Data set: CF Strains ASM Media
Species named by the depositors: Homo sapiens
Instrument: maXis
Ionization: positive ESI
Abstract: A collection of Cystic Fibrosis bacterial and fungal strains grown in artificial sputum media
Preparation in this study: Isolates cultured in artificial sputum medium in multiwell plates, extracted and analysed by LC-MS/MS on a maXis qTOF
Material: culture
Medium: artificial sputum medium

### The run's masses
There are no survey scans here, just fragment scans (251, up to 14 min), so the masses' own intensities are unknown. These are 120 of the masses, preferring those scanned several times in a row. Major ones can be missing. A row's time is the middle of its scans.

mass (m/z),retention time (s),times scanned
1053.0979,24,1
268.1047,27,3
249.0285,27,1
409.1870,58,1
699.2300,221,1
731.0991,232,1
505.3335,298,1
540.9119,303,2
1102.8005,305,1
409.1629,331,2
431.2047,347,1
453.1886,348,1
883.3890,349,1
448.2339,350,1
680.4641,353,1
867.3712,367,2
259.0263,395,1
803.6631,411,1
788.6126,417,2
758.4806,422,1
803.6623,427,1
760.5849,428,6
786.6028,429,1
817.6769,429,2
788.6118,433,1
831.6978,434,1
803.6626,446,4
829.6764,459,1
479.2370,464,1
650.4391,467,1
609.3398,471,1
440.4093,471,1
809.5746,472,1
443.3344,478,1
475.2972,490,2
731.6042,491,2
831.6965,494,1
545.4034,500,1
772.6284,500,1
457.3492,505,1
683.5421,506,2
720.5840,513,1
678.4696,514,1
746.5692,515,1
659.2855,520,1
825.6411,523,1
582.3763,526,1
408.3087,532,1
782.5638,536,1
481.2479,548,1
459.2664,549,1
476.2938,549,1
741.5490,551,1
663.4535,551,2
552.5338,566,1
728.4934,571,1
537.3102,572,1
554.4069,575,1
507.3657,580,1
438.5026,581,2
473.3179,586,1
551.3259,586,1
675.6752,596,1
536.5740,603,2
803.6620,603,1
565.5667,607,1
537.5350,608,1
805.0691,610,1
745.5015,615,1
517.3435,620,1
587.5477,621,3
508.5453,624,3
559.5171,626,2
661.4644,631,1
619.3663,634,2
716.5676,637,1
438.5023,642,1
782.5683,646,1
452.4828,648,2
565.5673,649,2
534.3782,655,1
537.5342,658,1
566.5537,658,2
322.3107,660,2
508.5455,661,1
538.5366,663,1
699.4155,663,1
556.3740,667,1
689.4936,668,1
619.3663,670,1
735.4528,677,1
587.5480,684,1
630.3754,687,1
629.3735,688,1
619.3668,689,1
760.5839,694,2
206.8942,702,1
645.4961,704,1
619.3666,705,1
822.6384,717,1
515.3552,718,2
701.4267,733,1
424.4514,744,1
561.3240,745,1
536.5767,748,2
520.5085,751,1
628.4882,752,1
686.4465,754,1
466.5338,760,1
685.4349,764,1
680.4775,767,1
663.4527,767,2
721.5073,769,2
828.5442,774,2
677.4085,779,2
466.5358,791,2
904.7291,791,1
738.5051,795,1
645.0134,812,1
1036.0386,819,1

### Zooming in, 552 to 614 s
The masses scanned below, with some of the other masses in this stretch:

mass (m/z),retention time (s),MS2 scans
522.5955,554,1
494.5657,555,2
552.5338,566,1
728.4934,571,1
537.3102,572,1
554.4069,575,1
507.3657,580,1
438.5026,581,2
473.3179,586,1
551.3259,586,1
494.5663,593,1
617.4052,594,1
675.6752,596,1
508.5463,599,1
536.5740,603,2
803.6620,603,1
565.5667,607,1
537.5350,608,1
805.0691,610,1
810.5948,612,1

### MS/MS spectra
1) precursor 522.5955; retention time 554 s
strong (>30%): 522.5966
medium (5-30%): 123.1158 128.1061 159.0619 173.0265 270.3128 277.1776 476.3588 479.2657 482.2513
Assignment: Best ion formula, uncertain: C36H76N+. This scan alone may not settle the call.

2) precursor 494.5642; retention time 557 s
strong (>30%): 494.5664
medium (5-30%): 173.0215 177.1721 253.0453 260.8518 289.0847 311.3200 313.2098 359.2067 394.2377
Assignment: Best ion formula, uncertain: C34H72N+. This scan alone may not settle the call. Much of the strong signal is not assigned to this ion.

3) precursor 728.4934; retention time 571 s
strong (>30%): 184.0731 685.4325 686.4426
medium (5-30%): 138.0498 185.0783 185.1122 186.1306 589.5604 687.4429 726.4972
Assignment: Neutral losses: C3H6 to 686.4426. Formula: undetermined. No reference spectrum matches.

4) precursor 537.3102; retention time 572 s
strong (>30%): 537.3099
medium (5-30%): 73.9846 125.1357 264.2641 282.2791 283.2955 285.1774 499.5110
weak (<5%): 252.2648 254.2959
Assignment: Best ion formula, uncertain: C31H47NaO4P+. This ion alone may not settle the call.

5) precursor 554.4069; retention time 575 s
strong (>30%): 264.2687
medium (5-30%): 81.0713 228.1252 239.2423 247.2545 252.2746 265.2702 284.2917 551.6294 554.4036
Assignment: Best ion formula, uncertain: C31H56NO7+.
Peak assignments: 264.2687 = C18H34N+; 554.4036 = C31H56NO7+ precursor

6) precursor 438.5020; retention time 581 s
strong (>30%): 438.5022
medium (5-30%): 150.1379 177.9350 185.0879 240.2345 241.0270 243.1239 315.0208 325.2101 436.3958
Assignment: Best ion formula, uncertain: C30H64N+. This scan alone may not settle the call.

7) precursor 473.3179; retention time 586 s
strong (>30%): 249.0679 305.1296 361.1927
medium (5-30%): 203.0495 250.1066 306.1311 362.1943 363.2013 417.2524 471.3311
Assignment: Likely formula C29H45O3P ([M+H]+, ion C29H46O3P+). Likely class: Benzene and substituted derivatives.
Structure candidates for C29H45O3P [M+H]+, most likely first: 0.25 CC(C)(C)c1ccc(OP(C)(=O)Oc2ccc(C(C)(C)C)cc2C(C)(C)C)c(C(C)(C)C)c1; 0.14 bis(2,4-ditert-butylphenyl) methyl phosphite, COP(Oc1ccc(C(C)(C)C)cc1C(C)(C)C)Oc1ccc(C(C)(C)C)cc1C(C)(C)C; 0.11 Cc1cc(C(C)(C)C)c(OP(O)Oc2ccc(C(C)(C)C)cc2C(C)(C)C)c(C(C)(C)C)c1; 0.50 not listed
Peak assignments: 305.1296 = C17H22O3P+; 361.1927 = C21H30O3P+; 417.2524 = C25H38O3P+ loss of C4H8

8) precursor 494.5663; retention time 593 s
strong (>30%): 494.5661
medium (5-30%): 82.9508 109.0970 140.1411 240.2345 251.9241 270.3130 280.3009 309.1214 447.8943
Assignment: Best ion formula, uncertain: C34H72N+.

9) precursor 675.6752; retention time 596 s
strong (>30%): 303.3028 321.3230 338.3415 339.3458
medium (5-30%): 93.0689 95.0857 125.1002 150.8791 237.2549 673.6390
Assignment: The ion is C44H87N2O2+. This scan alone may not settle the call. Much of the strong signal is not assigned to this ion.

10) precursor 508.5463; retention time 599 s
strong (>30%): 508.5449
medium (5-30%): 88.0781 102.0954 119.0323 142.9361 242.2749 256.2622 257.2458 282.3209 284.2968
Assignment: Best ion formula, uncertain: C34H70NO+.

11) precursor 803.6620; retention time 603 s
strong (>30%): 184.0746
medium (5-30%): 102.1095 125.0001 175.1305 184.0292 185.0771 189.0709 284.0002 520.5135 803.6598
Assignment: Best ion formula, uncertain: C45H92N2O7P+.
Peak assignments: 125.0001 = C2H6O4P+; 189.0709 = C15H9+; 803.6598 = C45H92N2O7P+ precursor

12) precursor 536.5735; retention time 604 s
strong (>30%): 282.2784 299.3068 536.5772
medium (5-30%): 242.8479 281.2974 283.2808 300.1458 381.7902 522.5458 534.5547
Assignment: Best ion formula, uncertain: C36H74NO+. This scan alone may not settle the call. Much of the strong signal is not assigned to this ion.

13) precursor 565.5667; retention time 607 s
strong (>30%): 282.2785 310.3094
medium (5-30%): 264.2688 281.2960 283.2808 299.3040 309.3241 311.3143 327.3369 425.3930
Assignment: [M+H]+ of C36H72N2O2; probably N-[2-(hexadecanoylamino)ethyl]octadecanamide, CCCCCCCCCCCCCCCCCC(=O)NCCNC(=O)CCCCCCCCCCCCCCC or a near isomer. Likely class: Fatty Acyls.
Peak assignments: 264.2688 = C18H34N+; 281.2960 = C18H37N2+; 282.2785 = C18H36NO+; 299.3040 = C18H39N2O+; 309.3241 = C20H41N2+; 310.3094 = C20H40NO+; 327.3369 = C20H43N2O+

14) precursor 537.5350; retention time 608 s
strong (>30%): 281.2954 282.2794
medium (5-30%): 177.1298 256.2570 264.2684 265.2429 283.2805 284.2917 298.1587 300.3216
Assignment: Best ion formula, uncertain: C34H69N2O2+.
Structure candidates for C34H68N2O2 [M+H]+, most likely first: 0.20 N-[2-(hexadecanoylamino)ethyl]hexadecanamide, CCCCCCCCCCCCCCCC(=O)NCCNC(=O)CCCCCCCCCCCCCCC; 0.05 2-hexyl-N-[2-(2-hexyldecanoylamino)ethyl]decanamide, CCCCCCCCC(CCCCCC)C(=O)NCCNC(=O)C(CCCCCC)CCCCCCCC; 0.75 not listed
Peak assignments: 264.2684 = C18H34N+; 281.2954 = C18H37N2+; 282.2794 = C18H36NO+

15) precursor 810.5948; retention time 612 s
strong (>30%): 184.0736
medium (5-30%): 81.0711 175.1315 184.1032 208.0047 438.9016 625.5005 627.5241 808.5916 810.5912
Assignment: A weak lead: PC 38:4, C46H84NO8P, [M+H]+. This scan alone may not settle the call.
Peak assignments: 81.0711 = C6H9+; 175.1315 = C9H19O3+; 184.0736 = C5H15NO4P+

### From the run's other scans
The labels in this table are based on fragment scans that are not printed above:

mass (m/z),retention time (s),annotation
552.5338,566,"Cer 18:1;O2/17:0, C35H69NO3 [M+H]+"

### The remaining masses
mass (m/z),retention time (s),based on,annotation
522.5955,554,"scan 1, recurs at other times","tentatively C36H76N+ (perhaps background, or a peak's tail)"
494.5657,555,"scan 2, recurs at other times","tentatively C34H72N+ (the spectrum may be mixed) (perhaps background, or a peak's tail)"
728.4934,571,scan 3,unlabelled
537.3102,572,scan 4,tentatively C31H47NaO4P+
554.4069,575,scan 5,tentatively C31H56NO7+
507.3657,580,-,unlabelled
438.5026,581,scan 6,tentatively C30H64N+
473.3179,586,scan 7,probably C29H45O3P [M+H]+
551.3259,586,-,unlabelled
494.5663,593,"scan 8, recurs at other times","tentatively C34H72N+ (perhaps background, or a peak's tail)"
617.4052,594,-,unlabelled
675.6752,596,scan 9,probably C44H87N2O2+ (the spectrum may be mixed)
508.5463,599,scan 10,tentatively C34H70NO+
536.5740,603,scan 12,tentatively C36H74NO+ (the spectrum may be mixed)
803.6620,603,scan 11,tentatively C45H92N2O7P+
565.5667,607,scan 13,"likely N-[2-(hexadecanoylamino)ethyl]octadecanamide or an isomer, C36H72N2O2 [M+H]+, usually a lab contaminant"
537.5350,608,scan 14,tentatively C34H69N2O2+
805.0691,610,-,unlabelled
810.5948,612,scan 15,"tentatively PC 38:4, C46H84NO8P [M+H]+"